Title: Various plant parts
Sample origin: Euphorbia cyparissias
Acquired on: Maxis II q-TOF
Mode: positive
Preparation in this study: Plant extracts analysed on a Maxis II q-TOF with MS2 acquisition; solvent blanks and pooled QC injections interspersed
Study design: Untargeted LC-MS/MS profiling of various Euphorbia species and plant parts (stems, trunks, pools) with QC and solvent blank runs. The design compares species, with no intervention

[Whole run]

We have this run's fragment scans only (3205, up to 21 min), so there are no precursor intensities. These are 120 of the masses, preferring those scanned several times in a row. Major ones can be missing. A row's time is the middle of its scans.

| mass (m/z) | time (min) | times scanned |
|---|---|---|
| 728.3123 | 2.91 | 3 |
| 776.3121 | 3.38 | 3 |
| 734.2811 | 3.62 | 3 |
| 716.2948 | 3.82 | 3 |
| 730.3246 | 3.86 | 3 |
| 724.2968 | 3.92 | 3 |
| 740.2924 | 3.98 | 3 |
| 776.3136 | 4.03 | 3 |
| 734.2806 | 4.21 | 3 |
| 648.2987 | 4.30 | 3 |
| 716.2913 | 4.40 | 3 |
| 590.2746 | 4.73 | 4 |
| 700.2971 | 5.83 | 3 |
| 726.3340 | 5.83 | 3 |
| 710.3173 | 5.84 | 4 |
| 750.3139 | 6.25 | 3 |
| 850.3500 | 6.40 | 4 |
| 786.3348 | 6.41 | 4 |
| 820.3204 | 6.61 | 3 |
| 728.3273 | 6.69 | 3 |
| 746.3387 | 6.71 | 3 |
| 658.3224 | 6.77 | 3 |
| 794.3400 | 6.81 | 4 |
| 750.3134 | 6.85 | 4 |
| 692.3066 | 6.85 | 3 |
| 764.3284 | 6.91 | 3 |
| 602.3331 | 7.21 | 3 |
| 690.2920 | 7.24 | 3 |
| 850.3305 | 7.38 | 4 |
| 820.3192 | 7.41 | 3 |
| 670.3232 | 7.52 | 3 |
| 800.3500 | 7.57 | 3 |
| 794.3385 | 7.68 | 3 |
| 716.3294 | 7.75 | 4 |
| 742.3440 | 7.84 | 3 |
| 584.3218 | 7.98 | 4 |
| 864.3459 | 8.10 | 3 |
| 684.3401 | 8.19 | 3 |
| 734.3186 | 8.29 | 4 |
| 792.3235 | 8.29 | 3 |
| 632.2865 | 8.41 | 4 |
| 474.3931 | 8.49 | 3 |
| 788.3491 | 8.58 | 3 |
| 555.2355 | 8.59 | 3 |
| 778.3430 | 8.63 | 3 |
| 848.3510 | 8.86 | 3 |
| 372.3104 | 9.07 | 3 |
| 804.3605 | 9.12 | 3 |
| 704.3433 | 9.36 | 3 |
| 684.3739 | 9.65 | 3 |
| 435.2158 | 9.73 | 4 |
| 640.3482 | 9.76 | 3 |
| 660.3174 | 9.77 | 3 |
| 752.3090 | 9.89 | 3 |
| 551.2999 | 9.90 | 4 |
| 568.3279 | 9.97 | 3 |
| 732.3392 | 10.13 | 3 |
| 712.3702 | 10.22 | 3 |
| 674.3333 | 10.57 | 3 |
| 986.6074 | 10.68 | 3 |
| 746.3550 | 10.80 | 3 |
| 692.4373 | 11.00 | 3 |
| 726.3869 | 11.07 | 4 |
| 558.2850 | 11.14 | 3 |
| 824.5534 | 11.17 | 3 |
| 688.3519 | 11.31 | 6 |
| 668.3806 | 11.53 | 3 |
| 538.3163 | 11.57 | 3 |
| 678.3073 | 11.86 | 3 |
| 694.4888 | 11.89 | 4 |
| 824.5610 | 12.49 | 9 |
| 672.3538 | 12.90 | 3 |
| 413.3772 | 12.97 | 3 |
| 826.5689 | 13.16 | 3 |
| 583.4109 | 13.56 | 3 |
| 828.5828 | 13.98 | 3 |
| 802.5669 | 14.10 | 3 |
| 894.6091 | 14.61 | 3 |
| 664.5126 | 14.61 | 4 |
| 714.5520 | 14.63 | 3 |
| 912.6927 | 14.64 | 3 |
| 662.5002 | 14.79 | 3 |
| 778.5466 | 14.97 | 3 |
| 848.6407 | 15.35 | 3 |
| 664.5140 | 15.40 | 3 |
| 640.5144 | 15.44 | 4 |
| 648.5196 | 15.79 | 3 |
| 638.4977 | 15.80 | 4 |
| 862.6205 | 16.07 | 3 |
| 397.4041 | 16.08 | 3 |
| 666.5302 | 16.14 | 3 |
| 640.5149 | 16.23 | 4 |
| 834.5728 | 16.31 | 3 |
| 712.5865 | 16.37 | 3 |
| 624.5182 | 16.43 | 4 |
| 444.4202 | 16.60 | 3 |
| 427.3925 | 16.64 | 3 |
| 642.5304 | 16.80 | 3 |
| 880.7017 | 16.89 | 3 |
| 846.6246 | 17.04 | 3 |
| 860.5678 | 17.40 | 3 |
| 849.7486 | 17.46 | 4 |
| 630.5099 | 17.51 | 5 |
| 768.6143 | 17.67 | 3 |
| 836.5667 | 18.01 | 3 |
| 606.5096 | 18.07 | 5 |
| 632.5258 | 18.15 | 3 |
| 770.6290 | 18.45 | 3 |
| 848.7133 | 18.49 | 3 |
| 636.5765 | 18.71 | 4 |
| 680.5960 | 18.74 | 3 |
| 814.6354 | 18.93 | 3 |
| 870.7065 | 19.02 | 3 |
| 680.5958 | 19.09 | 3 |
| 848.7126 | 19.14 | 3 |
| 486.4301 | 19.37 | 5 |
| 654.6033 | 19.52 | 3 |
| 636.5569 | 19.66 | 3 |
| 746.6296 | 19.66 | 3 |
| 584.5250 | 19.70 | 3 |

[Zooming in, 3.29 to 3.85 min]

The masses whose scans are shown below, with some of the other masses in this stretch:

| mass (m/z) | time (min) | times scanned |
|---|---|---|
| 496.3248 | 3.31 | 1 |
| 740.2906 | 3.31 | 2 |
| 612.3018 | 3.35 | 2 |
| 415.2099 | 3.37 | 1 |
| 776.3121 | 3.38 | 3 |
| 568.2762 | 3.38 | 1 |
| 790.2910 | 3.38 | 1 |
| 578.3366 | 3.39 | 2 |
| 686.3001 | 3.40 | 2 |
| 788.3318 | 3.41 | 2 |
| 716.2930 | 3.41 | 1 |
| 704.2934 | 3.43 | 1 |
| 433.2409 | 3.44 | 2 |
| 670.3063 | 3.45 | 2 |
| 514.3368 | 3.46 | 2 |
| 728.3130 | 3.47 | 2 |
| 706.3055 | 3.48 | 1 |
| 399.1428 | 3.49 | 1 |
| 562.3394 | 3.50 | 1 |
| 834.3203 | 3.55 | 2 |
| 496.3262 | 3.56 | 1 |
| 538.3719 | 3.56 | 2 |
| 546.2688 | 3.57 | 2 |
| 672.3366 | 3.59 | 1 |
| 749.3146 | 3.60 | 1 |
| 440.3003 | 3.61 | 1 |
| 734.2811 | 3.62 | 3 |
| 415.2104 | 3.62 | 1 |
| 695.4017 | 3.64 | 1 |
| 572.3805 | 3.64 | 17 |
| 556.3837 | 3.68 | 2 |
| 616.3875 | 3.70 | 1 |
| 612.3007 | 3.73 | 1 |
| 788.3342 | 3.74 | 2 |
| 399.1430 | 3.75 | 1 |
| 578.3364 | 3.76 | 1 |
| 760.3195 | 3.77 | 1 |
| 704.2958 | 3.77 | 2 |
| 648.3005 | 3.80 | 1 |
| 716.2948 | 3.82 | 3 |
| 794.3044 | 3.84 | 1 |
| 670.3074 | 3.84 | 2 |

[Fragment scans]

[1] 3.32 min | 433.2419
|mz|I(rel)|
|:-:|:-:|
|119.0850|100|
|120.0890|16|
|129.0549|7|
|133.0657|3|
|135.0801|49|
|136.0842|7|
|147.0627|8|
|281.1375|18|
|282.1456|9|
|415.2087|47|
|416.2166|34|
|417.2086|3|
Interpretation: Candidate ion formulas, none certain: C22H33N4O5+, score 0.37; C20H34N4NaO5+, score 0.30. Mass differences fit NH3 to 416.2166.

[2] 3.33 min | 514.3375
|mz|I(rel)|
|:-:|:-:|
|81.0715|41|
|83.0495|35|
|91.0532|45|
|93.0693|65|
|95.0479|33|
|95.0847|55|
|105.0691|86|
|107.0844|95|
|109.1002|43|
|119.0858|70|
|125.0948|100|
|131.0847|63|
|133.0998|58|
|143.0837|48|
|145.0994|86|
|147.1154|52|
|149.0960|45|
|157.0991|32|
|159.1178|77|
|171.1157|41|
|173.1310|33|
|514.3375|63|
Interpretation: Likely formula C27H44O8 ([M+NH4]+, ion C27H48NO8+). Confidence 0.71.
Fragment ions: m/z 83.0495 C5H7O+; m/z 91.0532 C7H7+; m/z 93.0693 C7H9+; m/z 95.0479 C6H7O+; m/z 95.0847 C7H11+; m/z 105.0691 C8H9+; m/z 107.0844 C8H11+; m/z 109.1002 C8H13+; m/z 119.0858 C9H11+; m/z 125.0948 C8H13O+; m/z 131.0847 C10H11+; m/z 149.0960 C10H13O+; m/z 159.1178 C12H15+; m/z 171.1157 C13H15+; m/z 514.3375 precursor

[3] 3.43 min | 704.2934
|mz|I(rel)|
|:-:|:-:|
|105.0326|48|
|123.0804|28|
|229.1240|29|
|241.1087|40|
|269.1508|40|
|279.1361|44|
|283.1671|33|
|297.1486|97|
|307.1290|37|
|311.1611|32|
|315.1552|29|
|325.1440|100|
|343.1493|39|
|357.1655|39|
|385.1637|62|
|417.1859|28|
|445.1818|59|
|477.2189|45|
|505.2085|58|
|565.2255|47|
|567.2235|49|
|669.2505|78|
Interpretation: Tentative composition C35H46NO14+. Confidence 0.55.
Fragment ions: m/z 105.0326 C7H5O+; m/z 123.0804 C8H11O+; m/z 229.1240 C15H17O2+; m/z 241.1087 C12H17O5+; m/z 279.1361 C19H19O2+; m/z 283.1671 C19H23O2+; m/z 297.1486 C19H21O3+; m/z 325.1440 C20H21O4+; m/z 343.1493 C27H19+; m/z 357.1655 C28H21+; m/z 385.1637 C22H25O6+; m/z 477.2189 C18H37O14+; m/z 505.2085 C26H33O10+; m/z 565.2255 C28H37O12+; m/z 567.2235 C31H35O10+; m/z 669.2505 C35H41O13+ (loss of H2O + NH3)

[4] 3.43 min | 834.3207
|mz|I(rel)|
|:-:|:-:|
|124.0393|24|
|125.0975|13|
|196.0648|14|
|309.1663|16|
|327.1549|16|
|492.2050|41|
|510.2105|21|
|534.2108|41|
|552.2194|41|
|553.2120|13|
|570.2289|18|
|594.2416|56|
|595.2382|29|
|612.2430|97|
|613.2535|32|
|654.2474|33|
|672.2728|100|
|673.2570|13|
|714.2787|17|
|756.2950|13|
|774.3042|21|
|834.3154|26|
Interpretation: Mass differences fit C2H4O2 to 774.3042, C6H10O5 to 672.2728.

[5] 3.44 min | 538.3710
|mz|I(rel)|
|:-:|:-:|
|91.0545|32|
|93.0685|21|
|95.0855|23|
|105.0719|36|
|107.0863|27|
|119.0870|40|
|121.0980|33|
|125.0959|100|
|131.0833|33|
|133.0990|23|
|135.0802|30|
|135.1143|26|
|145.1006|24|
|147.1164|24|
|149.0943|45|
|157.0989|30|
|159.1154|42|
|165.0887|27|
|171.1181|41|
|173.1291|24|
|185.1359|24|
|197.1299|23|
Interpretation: Tentative composition C30H52NO7+.

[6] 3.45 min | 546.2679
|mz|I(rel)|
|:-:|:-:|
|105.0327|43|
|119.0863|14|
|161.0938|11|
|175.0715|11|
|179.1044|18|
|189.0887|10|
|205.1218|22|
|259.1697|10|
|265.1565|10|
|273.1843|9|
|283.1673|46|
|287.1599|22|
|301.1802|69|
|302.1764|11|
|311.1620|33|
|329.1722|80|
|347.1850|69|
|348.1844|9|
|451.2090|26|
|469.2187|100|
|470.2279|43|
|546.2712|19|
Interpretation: Likely formula C29H36O9 ([M+NH4]+, ion C29H40NO9+). Confidence 0.97.
Fragment ions: m/z 105.0327 C7H5O+; m/z 119.0863 C9H11+; m/z 205.1218 C13H17O2+; m/z 259.1697 C17H23O2+; m/z 273.1843 C18H25O2+; m/z 283.1673 C19H23O2+; m/z 301.1802 C19H25O3+; m/z 302.1764 C18H24NO3+; m/z 311.1620 C20H23O3+; m/z 329.1722 C20H25O4+; m/z 347.1850 C20H27O5+; m/z 451.2090 C27H31O6+; m/z 469.2187 C27H33O7+ (loss of C2H7NO2); m/z 470.2279 C27H34O7+•; m/z 546.2712 precursor

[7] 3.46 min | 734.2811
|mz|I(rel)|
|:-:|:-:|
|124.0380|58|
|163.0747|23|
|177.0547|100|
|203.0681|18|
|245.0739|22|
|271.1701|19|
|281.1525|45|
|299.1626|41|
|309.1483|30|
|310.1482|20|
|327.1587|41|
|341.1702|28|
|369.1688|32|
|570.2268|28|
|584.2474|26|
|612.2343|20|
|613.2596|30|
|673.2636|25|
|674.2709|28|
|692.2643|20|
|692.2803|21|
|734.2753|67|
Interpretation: Candidate ion formulas, none certain: C39H44NO13+, score 0.15.

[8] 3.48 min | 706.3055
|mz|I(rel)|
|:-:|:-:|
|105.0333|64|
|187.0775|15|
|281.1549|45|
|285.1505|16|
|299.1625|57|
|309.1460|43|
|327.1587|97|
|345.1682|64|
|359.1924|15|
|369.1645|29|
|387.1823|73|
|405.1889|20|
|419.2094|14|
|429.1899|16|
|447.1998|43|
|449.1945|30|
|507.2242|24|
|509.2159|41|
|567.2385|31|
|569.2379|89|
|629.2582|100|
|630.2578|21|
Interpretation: Level 4: C35H48NO14+.
Fragment ions: m/z 105.0333 C7H5O+; m/z 281.1549 C19H21O2+; m/z 299.1625 C19H23O3+; m/z 309.1460 C20H21O3+; m/z 327.1587 C20H23O4+; m/z 345.1682 C20H25O5+; m/z 359.1924 C14H31O10+; m/z 369.1645 C29H21+; m/z 405.1889 C22H29O7+; m/z 429.1899 C24H29O7+; m/z 447.1998 C24H31O8+; m/z 449.1945 C27H29O6+; m/z 507.2242 C26H35O10+; m/z 509.2159 C29H33O8+; m/z 569.2379 C31H37O10+; m/z 629.2582 C33H41O12+ (loss of C2H7NO2); m/z 630.2578 C32H40NO12+ (loss of C3H8O2)

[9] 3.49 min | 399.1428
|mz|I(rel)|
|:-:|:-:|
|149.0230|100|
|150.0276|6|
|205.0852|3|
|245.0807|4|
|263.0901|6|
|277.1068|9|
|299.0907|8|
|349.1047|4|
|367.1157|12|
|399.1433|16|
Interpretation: Likely formula C22H22O7 ([M+H]+, ion C22H23O7+). Confidence 0.85.
Fragment ions: m/z 149.0230 C8H5O3+; m/z 263.0901 C14H15O5+; m/z 277.1068 C15H17O5+; m/z 299.0907 C17H15O5+; m/z 367.1157 C21H19O6+ (loss of CH4O); m/z 399.1433 precursor

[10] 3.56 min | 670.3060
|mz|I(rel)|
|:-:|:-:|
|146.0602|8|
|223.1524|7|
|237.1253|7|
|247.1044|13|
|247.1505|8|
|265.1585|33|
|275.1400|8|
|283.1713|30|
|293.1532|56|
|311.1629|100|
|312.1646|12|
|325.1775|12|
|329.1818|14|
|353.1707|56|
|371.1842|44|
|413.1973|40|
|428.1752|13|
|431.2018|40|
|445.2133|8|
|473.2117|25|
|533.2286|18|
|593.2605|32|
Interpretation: The ion is C32H48NO14+. Confidence 1.00.
Fragment ions: m/z 223.1524 C10H23O5+; m/z 265.1585 C19H21O+; m/z 283.1713 C19H23O2+; m/z 293.1532 C20H21O2+; m/z 311.1629 C20H23O3+; m/z 325.1775 C21H25O3+; m/z 329.1818 C13H29O9+; m/z 371.1842 C22H27O5+; m/z 413.1973 C24H29O6+; m/z 428.1752 C16H30NO12+; m/z 533.2286 C27H35NO10+•; m/z 593.2605 C30H41O12+ (loss of C2H7NO2)

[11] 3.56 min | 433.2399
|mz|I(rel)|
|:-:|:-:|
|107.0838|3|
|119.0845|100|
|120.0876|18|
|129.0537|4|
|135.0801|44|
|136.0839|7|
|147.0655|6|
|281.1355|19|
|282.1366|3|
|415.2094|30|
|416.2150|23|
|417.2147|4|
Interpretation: Mass differences fit NH3 to 416.2150.

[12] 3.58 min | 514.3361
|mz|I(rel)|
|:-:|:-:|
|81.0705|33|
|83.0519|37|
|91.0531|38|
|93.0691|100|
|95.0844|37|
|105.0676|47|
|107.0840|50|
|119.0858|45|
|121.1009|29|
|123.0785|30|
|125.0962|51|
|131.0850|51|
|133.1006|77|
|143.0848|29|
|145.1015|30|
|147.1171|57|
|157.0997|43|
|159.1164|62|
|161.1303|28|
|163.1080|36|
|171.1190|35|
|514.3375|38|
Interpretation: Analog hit: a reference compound | C=C1C(OC2OCC(O)C(O)C2O)CC2C(C)(C)C(O)CCC2(C)C1CCC(C)=CCO | [M+NH4]+ | delta +42.0106 | +C2H2O. Formula C27H44O8, [M+NH4]+. The scaffold is a hypothesis.
Fragment ions: m/z 81.0705 C6H9+; m/z 91.0531 C7H7+; m/z 93.0691 C7H9+; m/z 95.0844 C7H11+; m/z 119.0858 C9H11+; m/z 121.1009 C9H13+; m/z 125.0962 C8H13O+; m/z 131.0850 C10H11+; m/z 133.1006 C10H13+; m/z 143.0848 C11H11+; m/z 145.1015 C11H13+; m/z 147.1171 C11H15+; m/z 159.1164 C12H15+; m/z 514.3375 precursor

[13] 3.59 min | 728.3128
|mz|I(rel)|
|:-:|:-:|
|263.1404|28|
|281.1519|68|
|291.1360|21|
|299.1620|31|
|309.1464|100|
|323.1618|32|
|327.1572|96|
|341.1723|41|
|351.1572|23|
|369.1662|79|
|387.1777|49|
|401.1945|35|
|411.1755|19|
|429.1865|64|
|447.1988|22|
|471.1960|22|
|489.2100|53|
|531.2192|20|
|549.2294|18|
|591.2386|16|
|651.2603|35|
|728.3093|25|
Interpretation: The ion is C34H50NO16+. Confidence 0.99.
Fragment ions: m/z 281.1519 C19H21O2+; m/z 291.1360 C20H19O2+; m/z 299.1620 C19H23O3+; m/z 309.1464 C20H21O3+; m/z 323.1618 C21H23O3+; m/z 327.1572 C20H23O4+; m/z 341.1723 C21H25O4+; m/z 351.1572 C22H23O4+; m/z 369.1662 C29H21+; m/z 387.1777 C22H27O6+; m/z 401.1945 C23H29O6+; m/z 447.1988 C24H31O8+; m/z 489.2100 C26H33O9+; m/z 531.2192 C28H35O10+; m/z 549.2294 C28H37O11+; m/z 651.2603 C32H43O14+ (loss of C2H7NO2); m/z 728.3093 precursor

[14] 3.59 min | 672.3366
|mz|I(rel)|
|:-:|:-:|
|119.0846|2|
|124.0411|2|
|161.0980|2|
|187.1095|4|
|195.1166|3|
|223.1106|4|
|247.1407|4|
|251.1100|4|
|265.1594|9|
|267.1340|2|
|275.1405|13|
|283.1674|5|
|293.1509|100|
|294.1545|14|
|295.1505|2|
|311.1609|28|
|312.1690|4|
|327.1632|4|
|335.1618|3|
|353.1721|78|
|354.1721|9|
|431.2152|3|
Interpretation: Likely formula C36H46O11 ([M+NH4]+, ion C36H50NO11+).

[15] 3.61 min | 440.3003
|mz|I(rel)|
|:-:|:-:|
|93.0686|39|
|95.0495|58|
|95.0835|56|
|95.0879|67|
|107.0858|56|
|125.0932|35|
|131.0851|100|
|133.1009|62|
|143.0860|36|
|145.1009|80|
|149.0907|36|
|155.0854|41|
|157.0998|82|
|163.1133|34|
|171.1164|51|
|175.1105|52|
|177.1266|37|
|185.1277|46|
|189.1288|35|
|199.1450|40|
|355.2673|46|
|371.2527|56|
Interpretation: The ion is C24H42NO6+.

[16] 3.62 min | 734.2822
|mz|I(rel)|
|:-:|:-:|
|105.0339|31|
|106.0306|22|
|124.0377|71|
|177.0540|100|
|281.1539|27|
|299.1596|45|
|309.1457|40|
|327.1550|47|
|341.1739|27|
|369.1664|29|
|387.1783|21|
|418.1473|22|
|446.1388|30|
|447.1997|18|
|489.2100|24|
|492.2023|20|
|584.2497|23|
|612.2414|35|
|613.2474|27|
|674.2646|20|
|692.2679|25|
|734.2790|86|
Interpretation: Likely formula C39H43NO13 ([M+H]+, ion C39H44NO13+). This scan alone may not settle the call. Confidence 0.78.
Fragment ions: m/z 105.0339 C7H5O+; m/z 177.0540 C10H9O3+; m/z 281.1539 C19H21O2+; m/z 341.1739 C21H25O4+; m/z 369.1664 C29H21+; m/z 387.1783 C22H27O6+; m/z 447.1997 C24H31O8+; m/z 489.2100 C26H33O9+; m/z 492.2023 C28H30NO7+; m/z 584.2497 C31H38NO10+; m/z 612.2414 C32H38NO11+; m/z 613.2474 C36H37O9+; m/z 674.2646 C37H40NO11+ (loss of C2H4O2); m/z 692.2679 C37H42NO12+ (loss of C2H2O); m/z 734.2790 precursor

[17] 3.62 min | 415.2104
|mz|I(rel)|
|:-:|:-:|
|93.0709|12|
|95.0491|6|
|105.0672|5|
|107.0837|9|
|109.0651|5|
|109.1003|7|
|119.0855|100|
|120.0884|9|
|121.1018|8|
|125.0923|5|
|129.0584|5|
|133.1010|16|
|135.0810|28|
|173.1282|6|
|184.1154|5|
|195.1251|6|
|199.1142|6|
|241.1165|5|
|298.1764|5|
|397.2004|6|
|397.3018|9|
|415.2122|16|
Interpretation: Likely formula C24H30O6 ([M+H]+, ion C24H31O6+). Confidence 0.82.
Fragment ions: m/z 93.0709 C7H9+; m/z 95.0491 C6H7O+; m/z 109.0651 C7H9O+; m/z 109.1003 C8H13+; m/z 119.0855 C9H11+; m/z 121.1018 C9H13+; m/z 133.1010 C10H13+; m/z 135.0810 C9H11O+; m/z 397.2004 C24H29O5+ (loss of H2O); m/z 415.2122 precursor
Candidates for C24H32O7 [M+H-H2O]+, with the chance of each: COCC(Cc1ccc(OC)c(OC)c1)C(COC)Cc1cc(OC)c2c(c1)OCO2 14%; none of these 86%

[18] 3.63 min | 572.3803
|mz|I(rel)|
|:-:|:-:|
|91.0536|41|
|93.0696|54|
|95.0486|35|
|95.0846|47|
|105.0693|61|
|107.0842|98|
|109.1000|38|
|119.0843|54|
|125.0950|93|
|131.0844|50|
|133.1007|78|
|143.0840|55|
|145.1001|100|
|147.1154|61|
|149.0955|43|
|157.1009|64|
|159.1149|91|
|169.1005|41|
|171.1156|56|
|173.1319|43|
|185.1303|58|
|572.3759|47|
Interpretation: Likely formula C30H50O9 ([M+NH4]+, ion C30H54NO9+). Confidence 0.90.
Fragment ions: m/z 91.0536 C7H7+; m/z 93.0696 C7H9+; m/z 95.0486 C6H7O+; m/z 95.0846 C7H11+; m/z 105.0693 C8H9+; m/z 109.1000 C8H13+; m/z 119.0843 C9H11+; m/z 125.0950 C8H13O+; m/z 131.0844 C10H11+; m/z 133.1007 C10H13+; m/z 145.1001 C11H13+; m/z 149.0955 C10H13O+; m/z 157.1009 C12H13+; m/z 169.1005 C13H13+; m/z 171.1156 C13H15+; m/z 173.1319 C13H17+; m/z 572.3759 precursor

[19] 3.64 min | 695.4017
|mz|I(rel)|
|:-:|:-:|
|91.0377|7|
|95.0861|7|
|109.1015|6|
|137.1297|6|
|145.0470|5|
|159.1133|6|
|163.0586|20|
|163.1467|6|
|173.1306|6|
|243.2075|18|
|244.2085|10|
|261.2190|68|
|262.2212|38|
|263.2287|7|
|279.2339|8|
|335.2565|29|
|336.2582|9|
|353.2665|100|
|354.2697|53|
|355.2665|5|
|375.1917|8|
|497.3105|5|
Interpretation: Fragments with one fitting formula: 109.1015 C8H13+, 95.0861 C7H11+, 91.0377 C3H7O3+.

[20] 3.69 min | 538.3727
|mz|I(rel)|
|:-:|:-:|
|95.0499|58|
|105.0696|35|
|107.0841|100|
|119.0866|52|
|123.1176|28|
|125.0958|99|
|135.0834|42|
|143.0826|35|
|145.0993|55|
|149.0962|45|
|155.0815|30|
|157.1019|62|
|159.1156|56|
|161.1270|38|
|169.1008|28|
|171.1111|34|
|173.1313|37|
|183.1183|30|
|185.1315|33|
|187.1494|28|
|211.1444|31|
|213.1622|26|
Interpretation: Likely formula C30H48O7 ([M+NH4]+, ion C30H52NO7+). This scan alone may not settle the call. Confidence 0.84.
Fragment ions: m/z 95.0499 C6H7O+; m/z 105.0696 C8H9+; m/z 119.0866 C9H11+; m/z 123.1176 C9H15+; m/z 125.0958 C8H13O+; m/z 149.0962 C10H13O+; m/z 157.1019 C12H13+; m/z 159.1156 C12H15+; m/z 169.1008 C13H13+; m/z 173.1313 C13H17+; m/z 185.1315 C14H17+; m/z 187.1494 C14H19+; m/z 213.1622 C16H21+

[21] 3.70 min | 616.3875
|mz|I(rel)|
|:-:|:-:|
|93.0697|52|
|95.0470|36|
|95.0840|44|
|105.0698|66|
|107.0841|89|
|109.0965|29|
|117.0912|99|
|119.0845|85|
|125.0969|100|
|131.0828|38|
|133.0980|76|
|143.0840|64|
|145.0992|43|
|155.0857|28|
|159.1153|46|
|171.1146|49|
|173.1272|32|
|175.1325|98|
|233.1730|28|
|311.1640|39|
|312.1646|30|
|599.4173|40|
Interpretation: Fragments with one fitting formula: 155.0857 C12H11+, 125.0969 C8H13O+, 105.0698 C8H9+, 93.0697 C7H9+.

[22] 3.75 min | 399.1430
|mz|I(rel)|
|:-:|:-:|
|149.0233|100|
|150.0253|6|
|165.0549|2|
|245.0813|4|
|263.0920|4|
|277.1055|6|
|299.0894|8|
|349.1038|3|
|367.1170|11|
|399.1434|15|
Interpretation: Likely formula C22H22O7 ([M+H]+, ion C22H23O7+). Confidence 0.85.
Fragment ions: m/z 149.0233 C8H5O3+; m/z 245.0813 C14H13O4+; m/z 263.0920 C14H15O5+; m/z 277.1055 C15H17O5+; m/z 299.0894 C17H15O5+; m/z 367.1170 C21H19O6+ (loss of CH4O); m/z 399.1434 precursor

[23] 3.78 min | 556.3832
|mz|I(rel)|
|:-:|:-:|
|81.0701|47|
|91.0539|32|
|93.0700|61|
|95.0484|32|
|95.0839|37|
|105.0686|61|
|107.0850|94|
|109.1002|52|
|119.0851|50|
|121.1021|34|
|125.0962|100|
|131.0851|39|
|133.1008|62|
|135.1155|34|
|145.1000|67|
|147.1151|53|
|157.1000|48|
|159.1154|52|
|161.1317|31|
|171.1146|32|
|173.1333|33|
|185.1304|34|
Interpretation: Likely formula C30H50O8 ([M+NH4]+, ion C30H54NO8+). Confidence 0.96. Class: Prenol lipids.
Fragment ions: m/z 81.0701 C6H9+; m/z 91.0539 C7H7+; m/z 93.0700 C7H9+; m/z 95.0484 C6H7O+; m/z 105.0686 C8H9+; m/z 107.0850 C8H11+; m/z 109.1002 C8H13+; m/z 119.0851 C9H11+; m/z 121.1021 C9H13+; m/z 125.0962 C8H13O+; m/z 131.0851 C10H11+; m/z 133.1008 C10H13+; m/z 145.1000 C11H13+; m/z 157.1000 C12H13+; m/z 161.1317 C12H17+; m/z 173.1333 C13H17+

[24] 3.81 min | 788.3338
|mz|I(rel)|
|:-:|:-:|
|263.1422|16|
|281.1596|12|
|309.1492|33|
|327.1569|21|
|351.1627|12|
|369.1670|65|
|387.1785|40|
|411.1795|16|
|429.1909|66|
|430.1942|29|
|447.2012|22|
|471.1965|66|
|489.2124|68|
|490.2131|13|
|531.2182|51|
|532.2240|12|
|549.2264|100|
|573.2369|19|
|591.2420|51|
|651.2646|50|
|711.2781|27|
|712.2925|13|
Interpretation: The ion is C36H54NO18+. Confidence 0.99.
Fragment ions: m/z 263.1422 C19H19O+; m/z 281.1596 C12H25O7+; m/z 309.1492 C20H21O3+; m/z 327.1569 C20H23O4+; m/z 351.1627 C15H27O9+; m/z 369.1670 C22H25O5+; m/z 387.1785 C22H27O6+; m/z 411.1795 C24H27O6+; m/z 429.1909 C24H29O7+; m/z 447.2012 C24H31O8+; m/z 489.2124 C26H33O9+; m/z 531.2182 C28H35O10+; m/z 573.2369 C23H41O16+; m/z 591.2420 C30H39O12+; m/z 651.2646 C32H43O14+; m/z 711.2781 C33H45NO16+•; m/z 712.2925 C34H48O16+•

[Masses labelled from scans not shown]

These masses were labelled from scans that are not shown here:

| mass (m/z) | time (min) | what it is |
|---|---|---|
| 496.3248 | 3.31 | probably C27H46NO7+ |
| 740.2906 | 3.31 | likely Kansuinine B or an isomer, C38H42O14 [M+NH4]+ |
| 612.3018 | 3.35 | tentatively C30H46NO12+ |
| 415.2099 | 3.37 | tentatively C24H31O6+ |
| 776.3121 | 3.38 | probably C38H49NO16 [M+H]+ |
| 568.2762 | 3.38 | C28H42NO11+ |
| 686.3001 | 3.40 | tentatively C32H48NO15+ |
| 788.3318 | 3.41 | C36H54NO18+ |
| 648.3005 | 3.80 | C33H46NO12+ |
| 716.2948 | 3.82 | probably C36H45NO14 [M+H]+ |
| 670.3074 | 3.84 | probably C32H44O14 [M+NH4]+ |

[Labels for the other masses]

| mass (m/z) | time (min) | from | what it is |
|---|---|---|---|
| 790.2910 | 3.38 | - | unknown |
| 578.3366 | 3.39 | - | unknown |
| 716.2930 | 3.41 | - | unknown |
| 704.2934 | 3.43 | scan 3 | tentatively C35H46NO14+ |
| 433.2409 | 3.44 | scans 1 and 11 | unknown |
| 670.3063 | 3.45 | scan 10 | C32H48NO14+ |
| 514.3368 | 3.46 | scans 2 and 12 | probably C27H44O8 [M+NH4]+ |
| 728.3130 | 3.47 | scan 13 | C34H50NO16+ |
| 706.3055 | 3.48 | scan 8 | C35H48NO14+ |
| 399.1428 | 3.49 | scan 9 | probably C22H22O7 [M+H]+ |
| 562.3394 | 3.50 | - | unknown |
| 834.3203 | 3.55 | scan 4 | unknown |
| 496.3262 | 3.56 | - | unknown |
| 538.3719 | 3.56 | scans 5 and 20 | probably C30H48O7 [M+NH4]+ |
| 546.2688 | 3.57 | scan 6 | probably C29H36O9 [M+NH4]+ |
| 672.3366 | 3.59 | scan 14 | probably C36H46O11 [M+NH4]+ |
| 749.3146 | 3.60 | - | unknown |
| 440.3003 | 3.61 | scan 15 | probably C24H42NO6+ |
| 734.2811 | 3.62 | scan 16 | probably C39H43NO13 [M+H]+ |
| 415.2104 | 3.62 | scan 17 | probably C24H30O6 [M+H]+ |
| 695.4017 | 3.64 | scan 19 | unknown |
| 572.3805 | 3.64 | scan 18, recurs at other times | probably C30H50O9 [M+NH4]+ (perhaps background, or a peak's tail) |
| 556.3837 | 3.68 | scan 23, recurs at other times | probably C30H50O8 [M+NH4]+ (perhaps background, or a peak's tail) |
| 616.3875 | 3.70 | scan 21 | unknown |
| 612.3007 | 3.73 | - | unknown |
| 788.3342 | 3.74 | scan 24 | C36H54NO18+ |
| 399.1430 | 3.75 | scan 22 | probably C22H22O7 [M+H]+ |
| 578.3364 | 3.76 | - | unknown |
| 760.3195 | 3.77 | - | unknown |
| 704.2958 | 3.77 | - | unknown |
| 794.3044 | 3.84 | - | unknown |